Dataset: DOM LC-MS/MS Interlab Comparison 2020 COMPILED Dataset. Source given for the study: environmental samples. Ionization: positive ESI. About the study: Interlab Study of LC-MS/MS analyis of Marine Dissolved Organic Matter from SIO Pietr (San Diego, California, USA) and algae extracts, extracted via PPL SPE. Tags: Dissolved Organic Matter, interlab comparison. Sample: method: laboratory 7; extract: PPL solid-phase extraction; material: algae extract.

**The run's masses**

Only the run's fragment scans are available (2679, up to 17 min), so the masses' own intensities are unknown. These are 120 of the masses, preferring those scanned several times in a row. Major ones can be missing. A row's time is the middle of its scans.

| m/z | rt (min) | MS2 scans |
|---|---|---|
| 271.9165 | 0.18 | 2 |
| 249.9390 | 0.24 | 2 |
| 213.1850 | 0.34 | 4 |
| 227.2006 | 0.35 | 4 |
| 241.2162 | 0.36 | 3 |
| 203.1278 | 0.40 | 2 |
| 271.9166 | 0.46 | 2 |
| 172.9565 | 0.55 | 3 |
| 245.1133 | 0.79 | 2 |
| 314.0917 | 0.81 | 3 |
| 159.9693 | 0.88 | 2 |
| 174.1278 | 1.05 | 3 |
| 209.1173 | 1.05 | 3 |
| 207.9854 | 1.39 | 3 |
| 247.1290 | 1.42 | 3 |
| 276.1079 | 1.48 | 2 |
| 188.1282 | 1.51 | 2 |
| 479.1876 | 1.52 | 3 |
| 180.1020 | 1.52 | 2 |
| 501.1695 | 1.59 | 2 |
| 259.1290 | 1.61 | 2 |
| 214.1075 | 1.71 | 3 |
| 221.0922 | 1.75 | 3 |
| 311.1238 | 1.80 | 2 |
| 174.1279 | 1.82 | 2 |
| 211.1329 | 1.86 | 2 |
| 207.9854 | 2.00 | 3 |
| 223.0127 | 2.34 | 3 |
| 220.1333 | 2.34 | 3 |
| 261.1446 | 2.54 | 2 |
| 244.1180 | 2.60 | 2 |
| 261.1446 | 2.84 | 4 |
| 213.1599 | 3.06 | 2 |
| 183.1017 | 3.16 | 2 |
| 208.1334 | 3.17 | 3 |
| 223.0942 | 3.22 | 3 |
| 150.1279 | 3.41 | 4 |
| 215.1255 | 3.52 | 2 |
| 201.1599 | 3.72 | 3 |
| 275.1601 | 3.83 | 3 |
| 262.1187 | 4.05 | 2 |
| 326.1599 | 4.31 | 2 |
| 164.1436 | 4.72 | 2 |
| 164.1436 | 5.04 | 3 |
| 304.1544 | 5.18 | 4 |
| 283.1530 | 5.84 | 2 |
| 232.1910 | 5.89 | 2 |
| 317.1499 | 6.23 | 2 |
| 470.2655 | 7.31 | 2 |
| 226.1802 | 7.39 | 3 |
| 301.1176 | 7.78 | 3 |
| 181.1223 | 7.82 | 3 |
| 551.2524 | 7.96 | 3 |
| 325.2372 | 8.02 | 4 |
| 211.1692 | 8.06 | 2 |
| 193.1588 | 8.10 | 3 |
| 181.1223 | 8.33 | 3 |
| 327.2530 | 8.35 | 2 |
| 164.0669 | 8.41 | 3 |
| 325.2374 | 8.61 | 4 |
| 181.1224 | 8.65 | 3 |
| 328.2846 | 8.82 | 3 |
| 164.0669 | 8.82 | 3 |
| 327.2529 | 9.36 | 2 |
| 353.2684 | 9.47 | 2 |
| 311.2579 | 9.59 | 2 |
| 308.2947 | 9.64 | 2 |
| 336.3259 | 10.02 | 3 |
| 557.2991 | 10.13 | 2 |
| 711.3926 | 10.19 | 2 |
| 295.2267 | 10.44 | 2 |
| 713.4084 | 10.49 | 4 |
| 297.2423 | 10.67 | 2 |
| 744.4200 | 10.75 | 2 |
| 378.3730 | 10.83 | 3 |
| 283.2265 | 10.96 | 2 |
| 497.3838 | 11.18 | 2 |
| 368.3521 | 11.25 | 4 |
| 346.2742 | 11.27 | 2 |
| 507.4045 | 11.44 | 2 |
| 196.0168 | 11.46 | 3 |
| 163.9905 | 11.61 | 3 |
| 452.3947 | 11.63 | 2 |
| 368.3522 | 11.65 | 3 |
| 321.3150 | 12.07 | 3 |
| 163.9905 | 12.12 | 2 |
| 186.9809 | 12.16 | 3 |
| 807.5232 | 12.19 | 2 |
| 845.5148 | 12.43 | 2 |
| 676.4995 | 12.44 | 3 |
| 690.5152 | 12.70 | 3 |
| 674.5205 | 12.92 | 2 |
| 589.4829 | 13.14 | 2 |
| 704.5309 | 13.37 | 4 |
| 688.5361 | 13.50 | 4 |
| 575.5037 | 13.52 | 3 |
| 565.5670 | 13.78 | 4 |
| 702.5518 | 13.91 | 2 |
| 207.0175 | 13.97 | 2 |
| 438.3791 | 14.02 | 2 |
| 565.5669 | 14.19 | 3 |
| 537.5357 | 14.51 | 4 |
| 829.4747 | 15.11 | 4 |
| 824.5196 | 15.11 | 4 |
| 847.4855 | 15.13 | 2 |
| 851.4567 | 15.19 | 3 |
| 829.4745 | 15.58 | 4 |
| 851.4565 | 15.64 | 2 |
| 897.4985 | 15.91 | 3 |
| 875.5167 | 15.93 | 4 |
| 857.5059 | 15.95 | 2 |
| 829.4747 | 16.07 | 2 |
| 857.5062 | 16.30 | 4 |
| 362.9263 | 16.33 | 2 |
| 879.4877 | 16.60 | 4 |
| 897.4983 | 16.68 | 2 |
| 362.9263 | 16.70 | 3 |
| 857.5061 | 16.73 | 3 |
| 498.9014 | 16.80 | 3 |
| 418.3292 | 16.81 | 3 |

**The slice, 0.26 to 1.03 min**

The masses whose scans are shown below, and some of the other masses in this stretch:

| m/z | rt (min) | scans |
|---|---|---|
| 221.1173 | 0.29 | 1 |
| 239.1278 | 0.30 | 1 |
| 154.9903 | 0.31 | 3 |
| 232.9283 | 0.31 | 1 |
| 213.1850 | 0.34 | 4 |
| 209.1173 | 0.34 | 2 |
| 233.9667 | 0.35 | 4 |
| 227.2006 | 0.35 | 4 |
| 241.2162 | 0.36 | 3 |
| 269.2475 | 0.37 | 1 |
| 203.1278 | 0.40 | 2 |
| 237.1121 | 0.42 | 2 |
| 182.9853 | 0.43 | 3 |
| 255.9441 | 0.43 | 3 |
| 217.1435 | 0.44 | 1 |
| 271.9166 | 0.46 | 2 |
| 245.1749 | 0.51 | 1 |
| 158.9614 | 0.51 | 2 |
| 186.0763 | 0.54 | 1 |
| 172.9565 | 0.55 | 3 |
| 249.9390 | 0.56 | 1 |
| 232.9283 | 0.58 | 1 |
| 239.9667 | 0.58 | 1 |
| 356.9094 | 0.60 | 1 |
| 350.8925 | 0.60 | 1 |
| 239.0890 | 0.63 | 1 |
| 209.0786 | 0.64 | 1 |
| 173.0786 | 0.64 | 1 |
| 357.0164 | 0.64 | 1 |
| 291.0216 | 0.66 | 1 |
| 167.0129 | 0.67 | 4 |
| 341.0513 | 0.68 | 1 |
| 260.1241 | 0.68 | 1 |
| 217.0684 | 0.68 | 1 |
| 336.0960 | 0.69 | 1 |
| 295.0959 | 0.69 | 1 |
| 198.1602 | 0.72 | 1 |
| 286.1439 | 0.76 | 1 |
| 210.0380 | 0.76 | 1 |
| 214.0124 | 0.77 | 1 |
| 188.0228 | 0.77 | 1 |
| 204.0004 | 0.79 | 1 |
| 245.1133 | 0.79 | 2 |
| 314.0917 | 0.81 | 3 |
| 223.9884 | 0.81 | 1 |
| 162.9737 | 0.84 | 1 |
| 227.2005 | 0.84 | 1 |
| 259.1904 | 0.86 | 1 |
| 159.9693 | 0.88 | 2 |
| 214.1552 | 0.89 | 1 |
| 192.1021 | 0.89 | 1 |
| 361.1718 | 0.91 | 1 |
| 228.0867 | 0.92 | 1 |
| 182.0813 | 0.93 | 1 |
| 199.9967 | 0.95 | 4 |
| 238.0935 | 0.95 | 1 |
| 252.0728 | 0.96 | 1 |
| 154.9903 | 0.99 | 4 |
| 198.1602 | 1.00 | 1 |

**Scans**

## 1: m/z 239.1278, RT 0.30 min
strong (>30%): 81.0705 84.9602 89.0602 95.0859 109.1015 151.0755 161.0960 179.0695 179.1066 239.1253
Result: Precursor loses C2H4O2 to 179.1066. Small ions: 161.0960 C11H13O+, 109.1015 C8H13+, 95.0859 C7H11+, 89.0602 C4H9O2+, 81.0705 C6H9+. Often a marker: 89.0602 (polyethylene glycol unit); isomers are possible. Formula: undetermined. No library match.

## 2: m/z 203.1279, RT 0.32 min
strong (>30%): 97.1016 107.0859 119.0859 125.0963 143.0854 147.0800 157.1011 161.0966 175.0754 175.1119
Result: Ion C10H19O4+, likely [M+H]+ of C10H18O4; structure open.

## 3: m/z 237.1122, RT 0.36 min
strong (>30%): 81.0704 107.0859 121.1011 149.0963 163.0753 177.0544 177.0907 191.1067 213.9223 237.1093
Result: Precursor loses CH2O2 to 191.1067, C2H4O2 to 177.0907. Small ions: 149.0963 C10H13O+, 121.1011 C9H13+, 107.0859 C8H11+, 81.0704 C6H9+. Formula: undetermined. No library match.

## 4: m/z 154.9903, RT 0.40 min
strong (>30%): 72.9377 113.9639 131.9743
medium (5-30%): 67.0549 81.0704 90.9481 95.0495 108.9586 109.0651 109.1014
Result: Reads as inorganic or metal-containing ion.

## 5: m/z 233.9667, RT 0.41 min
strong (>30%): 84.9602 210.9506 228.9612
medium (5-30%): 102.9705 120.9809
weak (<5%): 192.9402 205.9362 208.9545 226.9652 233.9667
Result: Reads as inorganic or metal-containing ion.

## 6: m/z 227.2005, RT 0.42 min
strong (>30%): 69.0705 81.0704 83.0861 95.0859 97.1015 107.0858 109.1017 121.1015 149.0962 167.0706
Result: Ranked ion formulas (unconfirmed): C14H27O2+ 0.92. Assuming C14H27O2+: assigned ions: 121.1015 C9H13+, 109.1017 C8H13+, 107.0858 C8H11+, 97.1015 C7H13+, 95.0859 C7H11+, 83.0861 C6H11+, 81.0704 C6H9+, 69.0705 C5H9+. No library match.

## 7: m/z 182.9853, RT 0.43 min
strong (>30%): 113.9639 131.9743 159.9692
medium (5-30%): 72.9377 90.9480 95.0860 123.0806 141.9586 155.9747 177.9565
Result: Probably not a sample metabolite as such: iron adduct ion, FeC5H7N2O2+. A better scan would help confirm this.

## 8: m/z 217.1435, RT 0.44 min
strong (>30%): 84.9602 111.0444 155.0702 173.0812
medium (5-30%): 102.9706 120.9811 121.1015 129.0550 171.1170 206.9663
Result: Ion C11H21O4+, likely [M+H]+ of C11H20O4; structure open.
Peaks:
- 111.0444: C6H7O2+
- 121.1015: C9H13+
- 129.0550: C6H9O3+ (loss of C5H12O)
- 155.0702: C8H11O3+
- 173.0812: C8H13O4+ (loss of C3H8)

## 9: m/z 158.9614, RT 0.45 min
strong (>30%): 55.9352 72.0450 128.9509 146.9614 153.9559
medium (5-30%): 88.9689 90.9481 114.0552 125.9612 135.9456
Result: Reads as salt cluster ion.

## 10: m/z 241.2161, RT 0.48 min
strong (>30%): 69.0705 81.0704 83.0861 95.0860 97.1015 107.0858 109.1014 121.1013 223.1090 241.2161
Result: Ion C15H29O2+, likely [M+H]+ of C15H28O2; structure open.
Peaks:
- 69.0705: C5H9+
- 81.0704: C6H9+
- 83.0861: C6H11+
- 95.0860: C7H11+
- 97.1015: C7H13+
- 107.0858: C8H11+
- 109.1014: C8H13+
- 121.1013: C9H13+
- 241.2161: C15H29O2+ (precursor)

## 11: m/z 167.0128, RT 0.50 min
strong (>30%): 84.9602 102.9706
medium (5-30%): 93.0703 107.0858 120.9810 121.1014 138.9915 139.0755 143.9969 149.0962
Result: Probably not a sample metabolite as such: calcium adduct ion, CaC5H7N2O2+.

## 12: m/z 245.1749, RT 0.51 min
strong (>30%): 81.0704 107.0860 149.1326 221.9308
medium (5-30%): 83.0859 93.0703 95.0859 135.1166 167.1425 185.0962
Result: Ion C13H25O4+, likely [M+H]+ of C13H24O4; structure open.
Peaks:
- 81.0704: C6H9+
- 83.0859: C6H11+
- 93.0703: C7H9+
- 95.0859: C7H11+
- 107.0860: C8H11+
- 135.1166: C10H15+
- 149.1326: C11H17+
Chance of each structure for C13H24O4 [M+H]+:
- 12-methoxy-12-oxododecanoic acid, COC(=O)CCCCCCCCCCC(=O)O (12%)
- Brassylic acid, O=C(O)CCCCCCCCCCCC(=O)O (10%)
- something else (78%)

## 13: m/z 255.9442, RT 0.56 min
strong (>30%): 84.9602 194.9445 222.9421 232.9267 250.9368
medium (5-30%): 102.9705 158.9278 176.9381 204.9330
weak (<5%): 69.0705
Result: Reads as inorganic or metal-containing ion.

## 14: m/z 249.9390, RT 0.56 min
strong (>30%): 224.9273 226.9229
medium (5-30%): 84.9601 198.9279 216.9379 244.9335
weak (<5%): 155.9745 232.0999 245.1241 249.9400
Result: Reads as inorganic or metal-containing ion.

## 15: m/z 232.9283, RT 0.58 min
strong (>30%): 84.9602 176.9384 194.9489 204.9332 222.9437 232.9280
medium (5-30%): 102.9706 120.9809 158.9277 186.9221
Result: Reads as inorganic or metal-containing ion.

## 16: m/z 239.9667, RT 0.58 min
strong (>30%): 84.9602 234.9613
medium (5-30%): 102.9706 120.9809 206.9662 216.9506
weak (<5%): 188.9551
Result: Reads as inorganic or metal-containing ion.

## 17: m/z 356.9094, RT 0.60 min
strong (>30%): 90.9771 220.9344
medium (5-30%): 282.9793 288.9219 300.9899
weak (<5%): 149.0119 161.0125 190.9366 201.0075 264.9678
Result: Reads as inorganic or metal-containing ion. A better scan would help confirm this.

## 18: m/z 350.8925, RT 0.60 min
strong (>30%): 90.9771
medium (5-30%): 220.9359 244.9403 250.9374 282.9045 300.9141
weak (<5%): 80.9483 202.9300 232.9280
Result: Reads as inorganic or metal-containing ion.

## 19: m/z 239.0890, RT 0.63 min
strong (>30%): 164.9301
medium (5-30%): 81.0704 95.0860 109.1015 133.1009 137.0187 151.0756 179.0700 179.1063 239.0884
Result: Composition C10H16NaO5+; not identified further. This ion alone may not settle the call. Some main peaks are unassigned, so the spectrum may be mixed.

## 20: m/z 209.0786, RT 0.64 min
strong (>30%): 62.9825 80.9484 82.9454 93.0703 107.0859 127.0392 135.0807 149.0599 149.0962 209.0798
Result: Small ions: 127.0392 C6H7O3+, 107.0859 C8H11+, 93.0703 C7H9+. Formula: undetermined. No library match.

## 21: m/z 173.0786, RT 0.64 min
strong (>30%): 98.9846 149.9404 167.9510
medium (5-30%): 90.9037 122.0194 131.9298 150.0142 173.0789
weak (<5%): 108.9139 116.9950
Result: Best ion formula, uncertain: C6H14NaO4+. Some main peaks are unassigned, so the spectrum may be mixed.

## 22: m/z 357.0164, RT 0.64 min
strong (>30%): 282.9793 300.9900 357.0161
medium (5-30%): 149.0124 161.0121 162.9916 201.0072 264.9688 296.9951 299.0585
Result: Precursor loses C2H4O2 to 296.9951. Formula: undetermined. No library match.

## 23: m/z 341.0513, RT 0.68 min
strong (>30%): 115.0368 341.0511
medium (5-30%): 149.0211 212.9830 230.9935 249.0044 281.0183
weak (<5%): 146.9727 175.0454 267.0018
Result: [M+Na]+ of C9H18O10S; a weak lead is O=S(=O)(O)CC1OC(OCC(O)CO)C(O)C(O)C1O or something close to it. Likely class: Glycerolipids.
Peaks:
- 115.0368: C3H8NaO3+
- 249.0044: C6H10NaO7S+ (loss of C3H8O3)
- 341.0511: C9H18NaO10S+ (precursor)

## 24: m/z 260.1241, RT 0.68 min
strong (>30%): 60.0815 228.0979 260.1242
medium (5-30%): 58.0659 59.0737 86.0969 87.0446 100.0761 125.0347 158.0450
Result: Best ion formula, uncertain: C10H18N3O5+. This spectrum alone may not be enough to confirm it.
Peaks:
- 58.0659: C3H8N+
- 60.0815: C3H10N+
- 86.0969: C5H12N+
- 87.0446: C4H7O2+
- 100.0761: C5H10NO+
- 125.0347: C5H5N2O2+
- 158.0450: C6H8NO4+
- 228.0979: C9H14N3O4+ (loss of CH4O)
- 260.1242: C10H18N3O5+ (precursor)

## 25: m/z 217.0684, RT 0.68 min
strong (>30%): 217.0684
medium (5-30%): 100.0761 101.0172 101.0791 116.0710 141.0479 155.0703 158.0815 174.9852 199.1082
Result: Formula: undetermined. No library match.

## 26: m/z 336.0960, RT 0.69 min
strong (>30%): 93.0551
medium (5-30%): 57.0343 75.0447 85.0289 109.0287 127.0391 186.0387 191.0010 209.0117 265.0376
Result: Appears at about the same time as scan 23, and together they fit one molecule, C9H18O10S, as [M+Na]+ there and [M+NH4]+ here. [M+NH4]+ of C9H18O10S; a weak lead is O=S(=O)(O)CC1OC(OCC(O)CO)C(O)C(O)C1O or something close to it. Likely class: Glycerolipids.
Peaks:
- 57.0343: C3H5O+
- 75.0447: C3H7O2+
- 85.0289: C4H5O2+
- 93.0551: C3H9O3+
- 109.0287: C6H5O2+
- 127.0391: C6H7O3+
- 191.0010: C6H7O5S+
- 209.0117: C6H9O6S+
- 265.0376: C9H13O7S+

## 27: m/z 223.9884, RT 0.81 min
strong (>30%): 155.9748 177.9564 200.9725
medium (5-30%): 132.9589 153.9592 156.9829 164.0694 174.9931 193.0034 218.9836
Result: Reads as inorganic or metal-containing ion.

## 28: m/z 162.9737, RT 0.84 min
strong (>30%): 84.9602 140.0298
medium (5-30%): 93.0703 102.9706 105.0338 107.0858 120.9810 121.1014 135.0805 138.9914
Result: Reads as inorganic or metal-containing ion.

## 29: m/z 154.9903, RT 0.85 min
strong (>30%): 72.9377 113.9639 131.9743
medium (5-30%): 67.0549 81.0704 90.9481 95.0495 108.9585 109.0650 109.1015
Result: Reads as inorganic or metal-containing ion.

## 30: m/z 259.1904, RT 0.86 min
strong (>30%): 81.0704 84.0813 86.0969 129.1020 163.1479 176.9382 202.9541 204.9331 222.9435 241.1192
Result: Small ions: 86.0969 C5H12N+, 84.0813 C5H10N+, 81.0704 C6H9+. Often a marker: 86.0969 (leucine or isoleucine immonium), 84.0813 (lysine or pipecolate immonium); isomers are possible. Formula: undetermined. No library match.

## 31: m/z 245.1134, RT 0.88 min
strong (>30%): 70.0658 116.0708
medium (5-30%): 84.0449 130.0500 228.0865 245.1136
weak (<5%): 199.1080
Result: [M+H]+ of C10H16N2O5; best candidate, uncertain: gamma-Glutamylproline, NC(CCC(=O)N1CCCC1C(=O)O)C(=O)O. Likely class: Carboxylic acids and derivatives.
Peaks:
- 70.0658: C4H8N+
- 84.0449: C4H6NO+
- 116.0708: C5H10NO2+
- 130.0500: C5H8NO3+
- 228.0865: C10H14NO5+ (loss of NH3)
- 245.1136: C10H17N2O5+ (precursor)
Chance of each structure for C10H16N2O5 [M+H]+:
- gamma-Glutamylproline, NC(CCC(=O)N1CCCC1C(=O)O)C(=O)O (62%)
- Glu-Pro, NC(CCC(=O)O)C(=O)N1CCCC1C(=O)O (4%)
- something else (34%)

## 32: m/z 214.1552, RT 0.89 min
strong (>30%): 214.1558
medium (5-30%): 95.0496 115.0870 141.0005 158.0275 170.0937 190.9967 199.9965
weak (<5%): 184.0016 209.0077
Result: Small ions: 115.0870 C5H11N2O+, 95.0496 C6H7O+. Formula: undetermined. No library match.

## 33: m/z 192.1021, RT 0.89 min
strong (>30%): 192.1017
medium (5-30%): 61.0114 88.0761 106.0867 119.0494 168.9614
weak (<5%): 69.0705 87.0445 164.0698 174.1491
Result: Best ion formula, uncertain: C11H14NO2+.
Peaks:
- 69.0705: C5H9+
- 87.0445: C4H7O2+
- 88.0761: C4H10NO+
- 119.0494: C8H7O+ (loss of C3H7NO)
- 192.1017: C11H14NO2+ (precursor)

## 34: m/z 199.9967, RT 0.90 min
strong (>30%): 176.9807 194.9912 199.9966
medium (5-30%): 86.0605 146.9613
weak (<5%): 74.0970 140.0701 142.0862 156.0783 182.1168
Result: Reads as inorganic or metal-containing ion.

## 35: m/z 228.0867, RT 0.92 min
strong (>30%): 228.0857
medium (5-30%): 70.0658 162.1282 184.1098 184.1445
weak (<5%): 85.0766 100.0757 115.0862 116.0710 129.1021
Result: Small ions: 116.0710 C5H10NO2+, 100.0757 C5H10NO+, 85.0766 C4H9N2+, 70.0658 C4H8N+. Often a marker: 70.0658 (proline immonium); isomers are possible. Formula: undetermined. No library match.

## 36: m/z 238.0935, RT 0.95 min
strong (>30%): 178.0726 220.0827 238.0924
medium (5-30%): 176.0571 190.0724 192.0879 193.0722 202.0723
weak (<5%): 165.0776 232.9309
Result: Precursor loses H2O to 220.0827, 2 H2O to 202.0723, CH2O2 to 192.0879, C2H4O2 to 178.0726. Formula: undetermined. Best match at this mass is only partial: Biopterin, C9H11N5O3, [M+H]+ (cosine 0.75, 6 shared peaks).

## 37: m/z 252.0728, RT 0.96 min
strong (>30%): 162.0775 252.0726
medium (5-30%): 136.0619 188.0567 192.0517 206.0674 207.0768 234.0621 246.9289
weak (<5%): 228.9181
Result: [M+H]+ of C9H9N5O4; best candidate, uncertain: 2-(9H-purin-6-ylamino)butanedioic acid, O=C(O)CC(Nc1ncnc2[nH]cnc12)C(=O)O. Likely class: Carboxylic acids and derivatives.
Peaks:
- 136.0619: C5H6N5+
- 162.0775: C7H8N5+ (loss of C2H2O4)
- 188.0567: C8H6N5O+ (loss of CH2O2 + H2O)
- 192.0517: C7H6N5O2+ (loss of C2H4O2)
- 206.0674: C8H8N5O2+ (loss of CH2O2)
- 234.0621: C9H8N5O3+ (loss of H2O)
- 252.0726: C9H10N5O4+ (precursor)
Chance of each structure for C9H9N5O4 [M+H]+:
- 2-(9H-purin-6-ylamino)butanedioic acid, O=C(O)CC(Nc1ncnc2[nH]cnc12)C(=O)O (69%)
- something else (31%)

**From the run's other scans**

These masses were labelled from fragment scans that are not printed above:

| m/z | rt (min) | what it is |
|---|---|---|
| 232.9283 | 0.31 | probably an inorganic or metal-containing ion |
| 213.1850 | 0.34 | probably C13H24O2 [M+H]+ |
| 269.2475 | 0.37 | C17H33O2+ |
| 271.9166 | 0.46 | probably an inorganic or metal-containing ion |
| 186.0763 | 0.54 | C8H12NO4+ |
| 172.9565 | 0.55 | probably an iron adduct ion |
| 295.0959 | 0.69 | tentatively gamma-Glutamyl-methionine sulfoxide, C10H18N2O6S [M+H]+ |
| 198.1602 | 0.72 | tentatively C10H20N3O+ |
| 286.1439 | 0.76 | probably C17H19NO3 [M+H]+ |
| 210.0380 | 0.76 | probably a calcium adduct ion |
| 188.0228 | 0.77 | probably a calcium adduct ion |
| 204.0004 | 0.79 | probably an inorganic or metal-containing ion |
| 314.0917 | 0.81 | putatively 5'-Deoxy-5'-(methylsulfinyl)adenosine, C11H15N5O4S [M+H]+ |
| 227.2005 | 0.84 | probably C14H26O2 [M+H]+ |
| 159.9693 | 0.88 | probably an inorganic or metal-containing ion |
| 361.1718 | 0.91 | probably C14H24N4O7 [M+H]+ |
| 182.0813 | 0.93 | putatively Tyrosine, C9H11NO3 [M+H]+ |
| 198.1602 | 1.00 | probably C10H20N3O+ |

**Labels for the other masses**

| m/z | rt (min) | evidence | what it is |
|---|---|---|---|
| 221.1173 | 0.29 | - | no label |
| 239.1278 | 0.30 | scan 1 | no label |
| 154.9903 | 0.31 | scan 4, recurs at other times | probably an inorganic or metal-containing ion (perhaps background, or a peak's tail) |
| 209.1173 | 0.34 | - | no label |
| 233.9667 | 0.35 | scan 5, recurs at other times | probably an inorganic or metal-containing ion (perhaps background, or a peak's tail) |
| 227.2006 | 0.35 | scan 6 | no label |
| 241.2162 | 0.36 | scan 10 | probably C15H28O2 [M+H]+ |
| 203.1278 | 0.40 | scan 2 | probably C10H18O4 [M+H]+ |
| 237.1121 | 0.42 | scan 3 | no label |
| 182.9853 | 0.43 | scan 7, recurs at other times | probably an iron adduct ion (perhaps background, or a peak's tail) |
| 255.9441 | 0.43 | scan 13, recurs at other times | probably an inorganic or metal-containing ion (perhaps background, or a peak's tail) |
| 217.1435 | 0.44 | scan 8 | probably C11H20O4 [M+H]+ |
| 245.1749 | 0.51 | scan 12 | probably C13H24O4 [M+H]+ |
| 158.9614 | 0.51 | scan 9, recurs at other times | probably a salt cluster ion (perhaps background, or a peak's tail) |
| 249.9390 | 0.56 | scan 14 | probably an inorganic or metal-containing ion |
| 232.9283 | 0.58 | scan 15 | probably an inorganic or metal-containing ion |
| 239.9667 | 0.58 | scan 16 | probably an inorganic or metal-containing ion |
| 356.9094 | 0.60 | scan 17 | probably an inorganic or metal-containing ion |
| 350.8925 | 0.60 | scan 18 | probably an inorganic or metal-containing ion |
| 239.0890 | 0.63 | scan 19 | probably C10H16NaO5+ (the spectrum may be mixed) |
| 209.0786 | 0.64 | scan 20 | no label |
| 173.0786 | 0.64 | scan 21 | tentatively C6H14NaO4+ (the spectrum may be mixed) |
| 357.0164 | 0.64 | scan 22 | no label |
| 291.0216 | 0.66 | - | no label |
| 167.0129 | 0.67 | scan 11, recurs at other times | probably a calcium adduct ion (perhaps background, or a peak's tail) |
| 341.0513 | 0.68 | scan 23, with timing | probably [M+Na]+ of the molecule that gives 336.0960 (tentatively O=S(=O)(O)CC1OC(OCC(O)CO)C(O)C(O)C1O or an isomer) |
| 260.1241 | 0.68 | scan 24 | tentatively C10H18N3O5+ |
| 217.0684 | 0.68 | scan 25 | no label |
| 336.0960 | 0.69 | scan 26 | tentatively O=S(=O)(O)CC1OC(OCC(O)CO)C(O)C(O)C1O or an isomer, C9H18O10S [M+NH4]+ |
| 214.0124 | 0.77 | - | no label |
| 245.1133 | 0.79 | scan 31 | tentatively gamma-Glutamylproline, C10H16N2O5 [M+H]+ |
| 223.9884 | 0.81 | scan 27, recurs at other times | probably an inorganic or metal-containing ion (perhaps background, or a peak's tail) |
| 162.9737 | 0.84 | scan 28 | probably an inorganic or metal-containing ion |
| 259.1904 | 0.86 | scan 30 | no label |
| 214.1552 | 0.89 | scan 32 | no label |
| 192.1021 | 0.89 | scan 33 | tentatively C11H14NO2+ |
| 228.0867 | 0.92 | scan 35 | no label |
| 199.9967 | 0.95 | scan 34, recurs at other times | probably an inorganic or metal-containing ion (perhaps background, or a peak's tail) |
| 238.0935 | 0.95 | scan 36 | no label |
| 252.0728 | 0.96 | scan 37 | tentatively 2-(9H-purin-6-ylamino)butanedioic acid, C9H9N5O4 [M+H]+ |
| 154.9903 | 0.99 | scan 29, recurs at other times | probably an inorganic or metal-containing ion (perhaps background, or a peak's tail) |

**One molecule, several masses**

- At 0.69 min, 2 masses probably come from one molecule, tentatively O=S(=O)(O)CC1OC(OCC(O)CO)C(O)C(O)C1O or an isomer (C9H18O10S): 336.0960 [M+NH4]+ and 341.0513 [M+Na]+.